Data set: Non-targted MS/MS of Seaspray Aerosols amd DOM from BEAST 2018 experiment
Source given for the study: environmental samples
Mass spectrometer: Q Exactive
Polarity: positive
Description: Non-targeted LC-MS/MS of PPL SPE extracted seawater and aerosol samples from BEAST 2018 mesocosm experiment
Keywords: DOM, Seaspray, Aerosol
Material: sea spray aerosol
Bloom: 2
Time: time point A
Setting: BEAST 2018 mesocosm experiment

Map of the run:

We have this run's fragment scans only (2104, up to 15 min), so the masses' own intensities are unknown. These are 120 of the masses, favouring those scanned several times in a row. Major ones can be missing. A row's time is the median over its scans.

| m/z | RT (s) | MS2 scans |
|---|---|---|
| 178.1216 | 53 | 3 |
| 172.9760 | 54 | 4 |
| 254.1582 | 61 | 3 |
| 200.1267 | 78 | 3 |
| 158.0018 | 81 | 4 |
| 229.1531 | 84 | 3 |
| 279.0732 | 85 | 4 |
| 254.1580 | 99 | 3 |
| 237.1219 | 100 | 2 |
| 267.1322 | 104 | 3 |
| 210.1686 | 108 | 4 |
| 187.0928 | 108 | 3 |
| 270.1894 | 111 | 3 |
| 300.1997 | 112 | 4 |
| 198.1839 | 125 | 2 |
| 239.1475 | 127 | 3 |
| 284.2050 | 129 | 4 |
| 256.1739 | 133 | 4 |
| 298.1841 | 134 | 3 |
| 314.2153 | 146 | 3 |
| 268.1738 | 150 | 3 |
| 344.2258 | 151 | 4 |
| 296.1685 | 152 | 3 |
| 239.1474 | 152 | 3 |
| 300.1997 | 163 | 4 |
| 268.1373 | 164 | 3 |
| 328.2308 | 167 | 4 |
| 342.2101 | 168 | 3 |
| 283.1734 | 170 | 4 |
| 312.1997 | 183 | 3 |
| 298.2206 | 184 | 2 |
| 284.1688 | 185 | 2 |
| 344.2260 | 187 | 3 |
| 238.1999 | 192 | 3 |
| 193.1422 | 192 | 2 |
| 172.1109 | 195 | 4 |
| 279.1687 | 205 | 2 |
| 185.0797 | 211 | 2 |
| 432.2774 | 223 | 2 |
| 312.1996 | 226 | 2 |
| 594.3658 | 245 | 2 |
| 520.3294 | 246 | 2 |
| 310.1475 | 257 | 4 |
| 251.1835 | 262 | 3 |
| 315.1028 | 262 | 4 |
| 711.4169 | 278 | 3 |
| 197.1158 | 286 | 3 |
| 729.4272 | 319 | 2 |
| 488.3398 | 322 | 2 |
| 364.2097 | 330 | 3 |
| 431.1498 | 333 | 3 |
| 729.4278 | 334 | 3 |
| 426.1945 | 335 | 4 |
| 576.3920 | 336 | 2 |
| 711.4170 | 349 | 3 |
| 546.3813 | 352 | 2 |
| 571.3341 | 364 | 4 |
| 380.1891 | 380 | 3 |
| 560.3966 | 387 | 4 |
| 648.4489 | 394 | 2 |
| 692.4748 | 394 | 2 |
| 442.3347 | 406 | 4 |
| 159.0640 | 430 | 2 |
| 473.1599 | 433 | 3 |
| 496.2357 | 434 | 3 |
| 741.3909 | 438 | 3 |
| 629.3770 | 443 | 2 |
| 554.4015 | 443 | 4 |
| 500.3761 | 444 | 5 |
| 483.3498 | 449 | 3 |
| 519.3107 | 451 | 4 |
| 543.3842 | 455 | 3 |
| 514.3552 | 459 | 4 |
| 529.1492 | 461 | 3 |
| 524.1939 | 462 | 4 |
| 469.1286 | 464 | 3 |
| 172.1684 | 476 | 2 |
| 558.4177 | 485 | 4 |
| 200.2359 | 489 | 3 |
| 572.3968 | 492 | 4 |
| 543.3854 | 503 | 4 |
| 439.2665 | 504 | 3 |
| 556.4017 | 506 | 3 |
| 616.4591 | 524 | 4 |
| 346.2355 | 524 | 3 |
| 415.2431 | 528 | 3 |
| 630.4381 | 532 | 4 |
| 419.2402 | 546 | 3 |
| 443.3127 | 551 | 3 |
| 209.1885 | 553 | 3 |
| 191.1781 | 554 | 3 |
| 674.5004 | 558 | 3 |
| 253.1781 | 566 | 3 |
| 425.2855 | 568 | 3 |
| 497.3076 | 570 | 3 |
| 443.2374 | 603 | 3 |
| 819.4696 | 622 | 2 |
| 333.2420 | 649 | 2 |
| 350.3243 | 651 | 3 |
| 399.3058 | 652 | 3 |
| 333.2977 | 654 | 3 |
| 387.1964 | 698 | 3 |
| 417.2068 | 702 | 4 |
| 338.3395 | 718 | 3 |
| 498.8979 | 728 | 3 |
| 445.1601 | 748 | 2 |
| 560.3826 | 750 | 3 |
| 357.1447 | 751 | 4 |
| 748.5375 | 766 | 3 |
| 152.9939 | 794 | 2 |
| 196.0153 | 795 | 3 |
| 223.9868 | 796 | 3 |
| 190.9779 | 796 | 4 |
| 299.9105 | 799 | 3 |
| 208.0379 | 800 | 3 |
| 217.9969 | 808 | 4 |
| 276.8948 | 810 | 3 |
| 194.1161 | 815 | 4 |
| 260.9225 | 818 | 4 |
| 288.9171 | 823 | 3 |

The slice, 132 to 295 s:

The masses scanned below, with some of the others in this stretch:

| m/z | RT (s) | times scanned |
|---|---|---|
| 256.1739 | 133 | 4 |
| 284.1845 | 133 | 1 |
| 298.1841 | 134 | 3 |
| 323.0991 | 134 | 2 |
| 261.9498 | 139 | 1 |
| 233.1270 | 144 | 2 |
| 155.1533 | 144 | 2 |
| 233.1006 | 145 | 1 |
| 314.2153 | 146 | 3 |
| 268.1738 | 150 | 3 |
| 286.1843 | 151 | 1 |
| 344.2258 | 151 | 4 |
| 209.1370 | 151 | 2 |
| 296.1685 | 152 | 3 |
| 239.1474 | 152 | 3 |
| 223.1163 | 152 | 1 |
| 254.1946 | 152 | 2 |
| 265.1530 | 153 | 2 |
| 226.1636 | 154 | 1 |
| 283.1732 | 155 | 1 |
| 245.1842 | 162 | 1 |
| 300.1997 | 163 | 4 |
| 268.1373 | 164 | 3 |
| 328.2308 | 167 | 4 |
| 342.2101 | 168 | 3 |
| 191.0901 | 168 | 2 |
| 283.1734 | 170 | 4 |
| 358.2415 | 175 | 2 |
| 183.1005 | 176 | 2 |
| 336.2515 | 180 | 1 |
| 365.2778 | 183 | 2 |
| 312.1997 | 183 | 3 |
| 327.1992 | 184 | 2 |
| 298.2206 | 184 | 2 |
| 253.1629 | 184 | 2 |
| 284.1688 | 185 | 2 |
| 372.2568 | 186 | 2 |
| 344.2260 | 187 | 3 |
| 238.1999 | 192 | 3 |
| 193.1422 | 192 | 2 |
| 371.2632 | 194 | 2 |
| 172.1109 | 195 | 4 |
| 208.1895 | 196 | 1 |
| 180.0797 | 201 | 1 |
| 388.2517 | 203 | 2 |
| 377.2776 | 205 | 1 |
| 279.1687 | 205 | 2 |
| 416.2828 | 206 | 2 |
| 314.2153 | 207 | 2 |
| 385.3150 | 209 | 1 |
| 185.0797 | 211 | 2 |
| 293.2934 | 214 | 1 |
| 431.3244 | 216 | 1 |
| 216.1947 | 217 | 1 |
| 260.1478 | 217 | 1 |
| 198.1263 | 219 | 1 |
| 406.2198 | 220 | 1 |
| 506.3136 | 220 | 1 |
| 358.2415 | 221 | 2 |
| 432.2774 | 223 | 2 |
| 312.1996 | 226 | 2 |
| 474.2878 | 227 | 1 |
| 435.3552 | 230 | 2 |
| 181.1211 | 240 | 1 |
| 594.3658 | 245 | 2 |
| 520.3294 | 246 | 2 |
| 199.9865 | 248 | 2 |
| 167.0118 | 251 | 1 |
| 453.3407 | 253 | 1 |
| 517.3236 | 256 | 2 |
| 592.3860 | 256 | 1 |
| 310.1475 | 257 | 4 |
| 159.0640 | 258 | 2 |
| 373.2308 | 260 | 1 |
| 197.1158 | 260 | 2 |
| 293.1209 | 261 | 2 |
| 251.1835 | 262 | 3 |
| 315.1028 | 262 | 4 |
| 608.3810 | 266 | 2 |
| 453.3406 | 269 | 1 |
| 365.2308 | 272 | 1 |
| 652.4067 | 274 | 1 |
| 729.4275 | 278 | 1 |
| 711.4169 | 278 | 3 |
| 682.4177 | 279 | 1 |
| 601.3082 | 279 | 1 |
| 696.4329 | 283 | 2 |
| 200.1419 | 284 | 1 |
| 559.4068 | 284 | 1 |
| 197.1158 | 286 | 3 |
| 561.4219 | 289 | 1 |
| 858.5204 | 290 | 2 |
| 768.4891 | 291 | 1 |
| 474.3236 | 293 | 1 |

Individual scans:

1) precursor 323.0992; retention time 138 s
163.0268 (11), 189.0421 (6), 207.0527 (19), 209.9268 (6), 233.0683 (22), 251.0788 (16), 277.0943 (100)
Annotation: Likely metal adduct ion.

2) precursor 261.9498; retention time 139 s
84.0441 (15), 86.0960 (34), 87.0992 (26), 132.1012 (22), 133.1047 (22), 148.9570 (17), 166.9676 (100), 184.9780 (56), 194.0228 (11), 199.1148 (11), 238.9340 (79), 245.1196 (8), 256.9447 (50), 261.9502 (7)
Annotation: Likely inorganic or metal-containing ion.

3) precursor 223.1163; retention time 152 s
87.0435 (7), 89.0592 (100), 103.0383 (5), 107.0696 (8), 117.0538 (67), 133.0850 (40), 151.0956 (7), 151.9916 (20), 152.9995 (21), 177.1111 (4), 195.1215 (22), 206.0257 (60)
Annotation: Ion C9H19O6+, likely [M+H]+ of C9H18O6; structure open.
Chance of each structure for C9H18O6 [M+H]+:
2-[2-[2-(2-hydroxyethoxy)ethoxy]ethoxy]ethyl formate, O=COCCOCCOCCOCCO, p=0.20
other, p=0.80

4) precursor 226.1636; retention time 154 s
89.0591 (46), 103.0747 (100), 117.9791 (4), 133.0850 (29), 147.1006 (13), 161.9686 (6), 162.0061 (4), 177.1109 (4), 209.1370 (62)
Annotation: [M+NH4]+ of C9H20O5, probably COCCOCCOCCOCCO. Likely class: Organooxygen compounds.
Chance of each structure for C9H20O5 [M+NH4]+:
COCCOCCOCCOCCO, p=0.80
other, p=0.20

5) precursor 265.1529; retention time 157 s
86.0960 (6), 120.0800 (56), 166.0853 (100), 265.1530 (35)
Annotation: Composition C14H21N2O3+; not identified further. Likely class: Carboxylic acids and derivatives.

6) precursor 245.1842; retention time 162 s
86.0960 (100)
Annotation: [M+H]+ of C12H24N2O3; a weak lead is Leucylleucine, CC(C)CC(N)C(=O)NC(CC(C)C)C(=O)O or something close to it. Likely class: Carboxylic acids and derivatives.

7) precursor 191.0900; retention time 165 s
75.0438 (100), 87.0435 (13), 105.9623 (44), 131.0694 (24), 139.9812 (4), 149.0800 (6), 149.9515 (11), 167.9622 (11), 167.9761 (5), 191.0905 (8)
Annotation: Composition C8H15O5+; not identified further. May be an in-source fragment.

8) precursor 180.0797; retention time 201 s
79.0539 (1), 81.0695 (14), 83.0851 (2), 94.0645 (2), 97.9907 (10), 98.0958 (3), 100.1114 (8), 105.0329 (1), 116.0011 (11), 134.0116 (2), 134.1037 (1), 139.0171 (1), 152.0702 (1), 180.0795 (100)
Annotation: Ion formula probably C13H10N+.

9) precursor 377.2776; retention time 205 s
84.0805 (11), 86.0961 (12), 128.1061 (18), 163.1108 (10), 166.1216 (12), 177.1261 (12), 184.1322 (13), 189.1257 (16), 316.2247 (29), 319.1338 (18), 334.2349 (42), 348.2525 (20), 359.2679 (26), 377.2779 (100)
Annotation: Ion C22H37N2O3+, likely [M+H]+ of C22H36N2O3; structure open.

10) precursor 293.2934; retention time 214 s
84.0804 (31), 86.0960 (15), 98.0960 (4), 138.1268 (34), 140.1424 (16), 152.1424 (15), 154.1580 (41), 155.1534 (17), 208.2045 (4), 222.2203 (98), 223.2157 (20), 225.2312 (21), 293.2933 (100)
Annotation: Composition C19H37N2+; not identified further.

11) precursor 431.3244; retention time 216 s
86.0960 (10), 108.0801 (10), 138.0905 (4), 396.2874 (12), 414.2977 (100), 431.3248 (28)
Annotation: Composition C26H43N2O3+; not identified further.

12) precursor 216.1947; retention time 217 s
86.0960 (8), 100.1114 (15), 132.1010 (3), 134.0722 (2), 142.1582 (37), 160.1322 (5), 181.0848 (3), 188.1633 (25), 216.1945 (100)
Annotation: Ion C12H26NO2+, likely [M+H]+ of C12H25NO2; structure open. Likely class: Carboxylic acids and derivatives.
Chance of each structure for C12H25NO2 [M+H]+:
ethyl 2-(dibutylamino)acetate, CCCCN(CCCC)CC(=O)OCC, p=0.18
other, p=0.82

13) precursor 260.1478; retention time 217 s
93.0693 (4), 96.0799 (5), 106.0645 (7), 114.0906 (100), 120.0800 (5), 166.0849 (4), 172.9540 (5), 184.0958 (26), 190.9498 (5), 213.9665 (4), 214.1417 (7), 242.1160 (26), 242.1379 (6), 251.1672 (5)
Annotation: Ion C12H22NO5+, likely [M+H]+ of C12H21NO5; structure open.
Chance of each structure for C12H21NO5 [M+H]+:
6-(5-carboxypentylamino)-6-oxohexanoic acid, O=C(O)CCCCCNC(=O)CCCCC(=O)O, p=0.26
other, p=0.74

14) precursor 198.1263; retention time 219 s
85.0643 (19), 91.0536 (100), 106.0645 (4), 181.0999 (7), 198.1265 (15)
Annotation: Composition C14H16N+; not identified further. Likely class: Benzene and substituted derivatives.

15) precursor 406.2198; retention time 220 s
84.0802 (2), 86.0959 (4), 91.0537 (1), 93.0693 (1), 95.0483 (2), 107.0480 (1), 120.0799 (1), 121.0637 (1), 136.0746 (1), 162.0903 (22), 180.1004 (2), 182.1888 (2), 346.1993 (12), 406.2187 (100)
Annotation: Ion formula probably C22H32NO6+.

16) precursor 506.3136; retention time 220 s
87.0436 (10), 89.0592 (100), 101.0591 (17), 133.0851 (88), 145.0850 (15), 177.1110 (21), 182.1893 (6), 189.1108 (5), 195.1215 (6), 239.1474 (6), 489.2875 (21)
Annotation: Level 3: related to the [M+NH4]+ ion of undecaethylene glycol, OCCOCCOCCOCCOCCOCCOCCOCCOCCOCCOCCO, with -CH2 (-14.0157 Da). Ion C21H48NO12+, neutral C21H44O12. The formula is firmer than the structure.

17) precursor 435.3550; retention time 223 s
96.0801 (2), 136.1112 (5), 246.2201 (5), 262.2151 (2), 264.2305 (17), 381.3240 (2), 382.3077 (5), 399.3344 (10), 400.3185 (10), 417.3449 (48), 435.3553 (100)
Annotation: Ion C26H47N2O3+, likely [M+H]+ of C26H46N2O3; structure open.
Chance of each structure for C26H46N2O3 [M+H]+:
NCCC1CC(O)CCC1C=CC1CC(O)CC(C=CC2CCC(O)CC2CCN)C1, p=0.16
OC12CCCCC3CCN4CCCC(CCCCCCC5CCN(CCC1)C2O5)C4O3 (in silico), p=0.03
other, p=0.81

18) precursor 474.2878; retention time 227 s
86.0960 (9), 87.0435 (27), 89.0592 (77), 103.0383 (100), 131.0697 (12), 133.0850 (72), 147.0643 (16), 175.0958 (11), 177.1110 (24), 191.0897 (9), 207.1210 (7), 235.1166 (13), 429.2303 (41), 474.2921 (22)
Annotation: Ion C20H44NO11+, likely [M+NH4]+ of C20H40O11; structure open.
Chance of each structure for C20H40O11 [M+NH4]+:
CCOC(=O)COCCOCCOCCOCCOCCOCCOCCOCCO (in silico), p=0.19
other, p=0.81

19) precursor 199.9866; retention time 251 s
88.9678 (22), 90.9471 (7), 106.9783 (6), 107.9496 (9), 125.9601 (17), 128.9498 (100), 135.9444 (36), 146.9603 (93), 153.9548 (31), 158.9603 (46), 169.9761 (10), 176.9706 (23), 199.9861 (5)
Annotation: Likely inorganic or metal-containing ion.

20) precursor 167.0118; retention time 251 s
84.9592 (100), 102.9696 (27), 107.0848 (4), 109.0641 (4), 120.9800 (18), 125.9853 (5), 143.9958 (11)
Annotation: Likely inorganic or metal-containing ion.

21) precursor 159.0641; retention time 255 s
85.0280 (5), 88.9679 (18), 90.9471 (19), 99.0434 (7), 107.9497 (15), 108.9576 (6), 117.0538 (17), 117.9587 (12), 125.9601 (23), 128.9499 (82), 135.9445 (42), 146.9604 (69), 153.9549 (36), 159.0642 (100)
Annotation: Likely inorganic or metal-containing ion.

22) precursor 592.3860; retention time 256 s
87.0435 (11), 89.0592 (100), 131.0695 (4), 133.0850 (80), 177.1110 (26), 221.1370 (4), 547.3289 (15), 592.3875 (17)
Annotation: Ion C26H58NO13+, likely [M+NH4]+ of C26H54O13; structure open. Likely class: Organooxygen compounds.
Chance of each structure for C26H54O13 [M+NH4]+:
CCOCCOCCOCCOCCOCCOCCOCCOCCOCCOCCOCCOCCO, p=0.43
OCCOCCOCCOCCOCCOCCCCOCCOCCOCCOCCOCCOCCO, p=0.05
other, p=0.52

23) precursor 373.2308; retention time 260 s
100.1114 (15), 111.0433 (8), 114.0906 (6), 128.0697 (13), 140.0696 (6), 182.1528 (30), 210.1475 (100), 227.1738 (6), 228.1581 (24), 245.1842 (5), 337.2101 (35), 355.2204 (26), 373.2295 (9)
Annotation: [M+H]+ of C18H32N2O6, probably O=C(O)CCCCC(=O)NCCCCCCNC(=O)CCCCC(=O)O.
Chance of each structure for C18H32N2O6 [M+H]+:
O=C(O)CCCCC(=O)NCCCCCCNC(=O)CCCCC(=O)O, p=0.75
other, p=0.25

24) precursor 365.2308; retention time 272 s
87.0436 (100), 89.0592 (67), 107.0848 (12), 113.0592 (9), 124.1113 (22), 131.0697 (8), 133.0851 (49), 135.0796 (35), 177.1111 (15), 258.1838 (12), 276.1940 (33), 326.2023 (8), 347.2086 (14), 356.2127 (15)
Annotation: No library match. No formula scored well. Low-mass fragments fit 135.0796 C9H11O+, 133.0851 C6H13O3+, 124.1113 C8H14N+, 89.0592 C4H9O2+, 87.0436 C4H7O2+. Commonly read as 133.0851 (polyethylene glycol unit), 89.0592 (polyethylene glycol unit), though other structures fit.

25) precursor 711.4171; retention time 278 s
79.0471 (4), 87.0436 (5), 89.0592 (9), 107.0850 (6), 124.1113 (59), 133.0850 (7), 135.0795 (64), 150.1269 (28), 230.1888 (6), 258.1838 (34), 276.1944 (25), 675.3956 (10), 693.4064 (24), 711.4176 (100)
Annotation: Ion formula probably C40H59N2O9+. This ion alone may not settle the call.

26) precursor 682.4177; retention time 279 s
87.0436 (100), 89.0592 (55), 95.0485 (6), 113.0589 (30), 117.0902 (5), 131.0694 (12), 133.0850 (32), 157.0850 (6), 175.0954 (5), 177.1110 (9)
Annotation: Ion C29H64NO16+, likely [M+NH4]+ of C29H60O16; structure open.

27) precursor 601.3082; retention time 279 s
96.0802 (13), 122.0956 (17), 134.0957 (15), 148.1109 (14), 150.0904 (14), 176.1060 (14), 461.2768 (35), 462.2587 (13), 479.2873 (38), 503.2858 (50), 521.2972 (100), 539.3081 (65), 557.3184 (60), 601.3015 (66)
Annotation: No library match. Formula candidates: C32H45N2O9+, score 0.47. Precursor loses CO2 to 557.3184. Low-mass fragments fit 150.0904 C9H12NO+, 148.1109 C10H14N+, 134.0957 C9H12N+, 122.0956 C8H12N+, 96.0802 C6H10N+.

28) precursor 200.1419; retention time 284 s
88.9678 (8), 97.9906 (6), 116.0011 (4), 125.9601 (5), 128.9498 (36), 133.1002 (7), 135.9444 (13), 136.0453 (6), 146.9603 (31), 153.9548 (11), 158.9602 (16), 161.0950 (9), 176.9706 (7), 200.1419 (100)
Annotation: Likely inorganic or metal-containing ion.

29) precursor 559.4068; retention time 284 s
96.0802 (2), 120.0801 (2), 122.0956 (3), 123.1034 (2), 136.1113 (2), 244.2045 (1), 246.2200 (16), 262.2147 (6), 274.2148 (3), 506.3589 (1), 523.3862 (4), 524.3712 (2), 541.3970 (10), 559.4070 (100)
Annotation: Composition C33H55N2O5+; not identified further.

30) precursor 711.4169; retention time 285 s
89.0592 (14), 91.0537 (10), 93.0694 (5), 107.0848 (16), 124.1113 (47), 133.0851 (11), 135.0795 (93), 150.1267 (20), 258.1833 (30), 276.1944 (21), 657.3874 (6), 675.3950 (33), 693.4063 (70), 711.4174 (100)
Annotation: Ion formula probably C40H59N2O9+.

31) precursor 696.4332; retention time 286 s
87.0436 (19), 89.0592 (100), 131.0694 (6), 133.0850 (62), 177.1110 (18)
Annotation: [M+NH4]+ of C30H62O16, probably HO-PEG15-OH, OCCOCCOCCOCCOCCOCCOCCOCCOCCOCCOCCOCCOCCOCCOCCO. Likely class: Organooxygen compounds.
Chance of each structure for C30H62O16 [M+NH4]+:
HO-PEG15-OH, OCCOCCOCCOCCOCCOCCOCCOCCOCCOCCOCCOCCOCCOCCOCCO, p=0.89
other, p=0.11

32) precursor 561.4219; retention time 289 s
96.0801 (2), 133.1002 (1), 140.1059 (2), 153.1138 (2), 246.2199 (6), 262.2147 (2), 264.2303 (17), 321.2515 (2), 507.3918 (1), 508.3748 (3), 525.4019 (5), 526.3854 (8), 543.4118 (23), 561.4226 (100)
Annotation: Composition C33H57N2O5+; not identified further.

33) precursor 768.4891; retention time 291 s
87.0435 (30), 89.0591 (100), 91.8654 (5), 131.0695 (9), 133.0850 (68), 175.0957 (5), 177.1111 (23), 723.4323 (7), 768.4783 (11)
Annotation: Ion C34H74NO17+, likely [M+NH4]+ of C34H70O17; structure open. Likely class: Organooxygen compounds.
Chance of each structure for C34H70O17 [M+NH4]+:
CCC(CO)(COCCOCCOCCOCCOCCOCCOCCO)COCCOCCOCCOCCOCCOCCOCCO (in silico), p=0.07
CCC(COCCOCCOCCOCCO)(COCCOCCOCCOCCOCCO)COCCOCCOCCOCCOCCO (in silico), p=0.04
other, p=0.89

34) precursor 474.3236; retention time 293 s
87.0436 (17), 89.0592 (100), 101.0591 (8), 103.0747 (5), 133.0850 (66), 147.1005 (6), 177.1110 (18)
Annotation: Ion C21H48NO10+, likely [M+NH4]+ of C21H44O10; structure open. Likely class: Organooxygen compounds.
Chance of each structure for C21H44O10 [M+NH4]+:
CCOCCOCCOCCOCCOCCOCCOCCOCCOCCOC, p=0.12
other, p=0.88

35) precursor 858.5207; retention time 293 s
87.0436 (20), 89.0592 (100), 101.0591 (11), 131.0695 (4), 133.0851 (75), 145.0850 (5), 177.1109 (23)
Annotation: Ion formula probably C37H80NO20+.

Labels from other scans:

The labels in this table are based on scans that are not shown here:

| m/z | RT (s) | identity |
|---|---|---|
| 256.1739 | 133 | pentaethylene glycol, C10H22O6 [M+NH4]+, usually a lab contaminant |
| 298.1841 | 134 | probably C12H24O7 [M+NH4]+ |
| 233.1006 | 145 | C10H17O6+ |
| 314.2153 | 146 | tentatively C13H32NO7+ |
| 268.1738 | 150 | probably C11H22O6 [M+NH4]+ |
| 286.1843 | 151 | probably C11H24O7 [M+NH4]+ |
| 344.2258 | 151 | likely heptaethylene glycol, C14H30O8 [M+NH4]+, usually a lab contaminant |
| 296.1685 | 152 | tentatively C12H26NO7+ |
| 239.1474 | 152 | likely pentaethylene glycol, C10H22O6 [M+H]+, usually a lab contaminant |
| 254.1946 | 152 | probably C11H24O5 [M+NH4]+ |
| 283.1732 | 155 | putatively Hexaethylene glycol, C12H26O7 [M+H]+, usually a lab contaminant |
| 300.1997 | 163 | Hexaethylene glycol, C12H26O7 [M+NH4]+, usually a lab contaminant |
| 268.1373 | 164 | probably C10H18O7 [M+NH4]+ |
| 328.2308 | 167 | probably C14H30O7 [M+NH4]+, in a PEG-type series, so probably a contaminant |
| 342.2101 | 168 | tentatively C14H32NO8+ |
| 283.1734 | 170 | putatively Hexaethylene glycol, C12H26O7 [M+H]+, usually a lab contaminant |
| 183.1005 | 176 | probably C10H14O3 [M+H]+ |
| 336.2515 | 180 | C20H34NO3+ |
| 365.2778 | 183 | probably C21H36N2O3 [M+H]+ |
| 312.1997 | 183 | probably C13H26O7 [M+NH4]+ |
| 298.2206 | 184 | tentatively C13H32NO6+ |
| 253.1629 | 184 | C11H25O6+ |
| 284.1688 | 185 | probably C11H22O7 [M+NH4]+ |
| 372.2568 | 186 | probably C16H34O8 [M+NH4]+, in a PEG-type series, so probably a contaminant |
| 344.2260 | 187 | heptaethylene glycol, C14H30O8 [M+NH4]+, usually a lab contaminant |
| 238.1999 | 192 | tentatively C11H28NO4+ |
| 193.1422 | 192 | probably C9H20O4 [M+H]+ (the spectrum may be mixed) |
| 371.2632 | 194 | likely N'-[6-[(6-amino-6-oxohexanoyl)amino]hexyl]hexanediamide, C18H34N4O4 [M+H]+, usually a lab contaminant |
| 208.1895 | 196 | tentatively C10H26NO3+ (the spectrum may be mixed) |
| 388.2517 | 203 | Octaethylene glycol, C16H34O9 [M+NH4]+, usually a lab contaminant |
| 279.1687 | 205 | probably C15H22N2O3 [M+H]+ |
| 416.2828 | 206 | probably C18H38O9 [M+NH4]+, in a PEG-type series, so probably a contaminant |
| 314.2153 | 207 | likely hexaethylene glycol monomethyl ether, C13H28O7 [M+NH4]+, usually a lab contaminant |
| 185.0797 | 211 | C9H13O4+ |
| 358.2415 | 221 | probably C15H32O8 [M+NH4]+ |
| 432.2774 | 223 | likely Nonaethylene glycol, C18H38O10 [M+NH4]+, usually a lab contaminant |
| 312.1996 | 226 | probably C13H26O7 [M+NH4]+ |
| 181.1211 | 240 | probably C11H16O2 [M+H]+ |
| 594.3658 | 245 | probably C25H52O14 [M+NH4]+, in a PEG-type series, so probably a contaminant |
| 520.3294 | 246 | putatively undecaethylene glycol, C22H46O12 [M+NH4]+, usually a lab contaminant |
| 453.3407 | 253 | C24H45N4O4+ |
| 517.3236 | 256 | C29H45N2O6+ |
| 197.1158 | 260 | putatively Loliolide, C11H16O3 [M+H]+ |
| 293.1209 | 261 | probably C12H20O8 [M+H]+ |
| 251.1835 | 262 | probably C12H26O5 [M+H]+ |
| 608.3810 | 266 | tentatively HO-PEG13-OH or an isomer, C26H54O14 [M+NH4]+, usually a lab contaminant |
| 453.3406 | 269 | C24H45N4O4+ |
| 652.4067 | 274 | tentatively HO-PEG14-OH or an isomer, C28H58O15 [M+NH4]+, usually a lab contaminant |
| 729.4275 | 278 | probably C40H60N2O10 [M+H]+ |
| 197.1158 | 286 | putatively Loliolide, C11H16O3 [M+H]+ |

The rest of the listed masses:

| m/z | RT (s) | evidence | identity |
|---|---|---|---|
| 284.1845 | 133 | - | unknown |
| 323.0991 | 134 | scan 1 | probably a metal adduct ion |
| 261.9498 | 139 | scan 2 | probably an inorganic or metal-containing ion |
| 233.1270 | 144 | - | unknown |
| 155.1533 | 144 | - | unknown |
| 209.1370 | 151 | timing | probably [M+H]+ of the molecule that gives 226.1636 (likely COCCOCCOCCOCCO), usually a lab contaminant |
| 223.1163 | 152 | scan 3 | probably C9H18O6 [M+H]+ |
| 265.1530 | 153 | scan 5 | C14H21N2O3+ |
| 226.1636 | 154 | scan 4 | likely COCCOCCOCCOCCO, C9H20O5 [M+NH4]+, usually a lab contaminant |
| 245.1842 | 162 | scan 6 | tentatively Leucylleucine or an isomer, C12H24N2O3 [M+H]+ |
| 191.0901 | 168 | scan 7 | C8H15O5+ |
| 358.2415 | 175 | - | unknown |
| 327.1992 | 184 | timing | probably [M+H]+ of the molecule that gives 344.2260 (heptaethylene glycol), usually a lab contaminant |
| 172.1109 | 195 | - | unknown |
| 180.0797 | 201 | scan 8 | tentatively C13H10N+ |
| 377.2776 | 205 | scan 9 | probably C22H36N2O3 [M+H]+ |
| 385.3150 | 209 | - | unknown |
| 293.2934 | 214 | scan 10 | C19H37N2+ |
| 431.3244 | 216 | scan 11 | C26H43N2O3+ |
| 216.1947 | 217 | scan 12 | probably C12H25NO2 [M+H]+ |
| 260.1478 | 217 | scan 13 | probably C12H21NO5 [M+H]+ |
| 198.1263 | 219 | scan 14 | C14H16N+ |
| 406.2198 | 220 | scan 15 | tentatively C22H32NO6+ |
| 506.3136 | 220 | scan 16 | probably C21H44O12 [M+NH4]+, in a PEG-type series, so probably a contaminant |
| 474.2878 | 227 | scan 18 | probably C20H40O11 [M+NH4]+ |
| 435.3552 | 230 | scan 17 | probably C26H46N2O3 [M+H]+ |
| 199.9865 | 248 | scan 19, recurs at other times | probably an inorganic or metal-containing ion (perhaps background, or a peak's tail) |
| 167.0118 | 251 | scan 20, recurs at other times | probably an inorganic or metal-containing ion (perhaps background, or a peak's tail) |
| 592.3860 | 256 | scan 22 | probably C26H54O13 [M+NH4]+, in a PEG-type series, so probably a contaminant |
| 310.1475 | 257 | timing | probably [M+NH4]+ of the molecule that gives 293.1209 (C12H20O8) |
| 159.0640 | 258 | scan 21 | probably an inorganic or metal-containing ion |
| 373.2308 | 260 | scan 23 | likely O=C(O)CCCCC(=O)NCCCCCCNC(=O)CCCCC(=O)O, C18H32N2O6 [M+H]+, usually a lab contaminant |
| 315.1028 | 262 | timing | probably [M+Na]+ of the molecule that gives 293.1209 (C12H20O8) |
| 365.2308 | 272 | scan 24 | unknown |
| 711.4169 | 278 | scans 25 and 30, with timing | probably [M+H-H2O]+ of the molecule that gives 729.4275 (C40H60N2O10) |
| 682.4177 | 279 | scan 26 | probably C29H60O16 [M+NH4]+, in a PEG-type series, so probably a contaminant |
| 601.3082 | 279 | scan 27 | unknown |
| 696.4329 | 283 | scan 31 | likely HO-PEG15-OH, C30H62O16 [M+NH4]+, usually a lab contaminant |
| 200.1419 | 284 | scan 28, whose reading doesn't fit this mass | unknown |
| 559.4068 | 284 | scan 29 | C33H55N2O5+ |
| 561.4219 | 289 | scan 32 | C33H57N2O5+ |
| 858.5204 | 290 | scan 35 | tentatively C37H80NO20+, in a PEG-type series, so probably a contaminant |
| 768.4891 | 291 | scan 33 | probably C34H70O17 [M+NH4]+ |
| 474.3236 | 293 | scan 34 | probably C21H44O10 [M+NH4]+ |

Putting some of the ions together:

- At 154 s, 2 masses probably come from one molecule, likely COCCOCCOCCOCCO (C9H20O5), usually a lab contaminant: 226.1636 [M+NH4]+ and 209.1370 [M+H]+.
- At 187 s, 2 masses probably come from one molecule, heptaethylene glycol (C14H30O8), usually a lab contaminant: 344.2260 [M+NH4]+ and 327.1992 [M+H]+.
- At 261 s, 3 masses probably come from one molecule, C12H20O8: 293.1209 [M+H]+, 315.1028 [M+Na]+ and 310.1475 [M+NH4]+.
- At 278 s, 2 masses probably come from one molecule, C40H60N2O10: 729.4275 [M+H]+ and 711.4169 [M+H-H2O]+.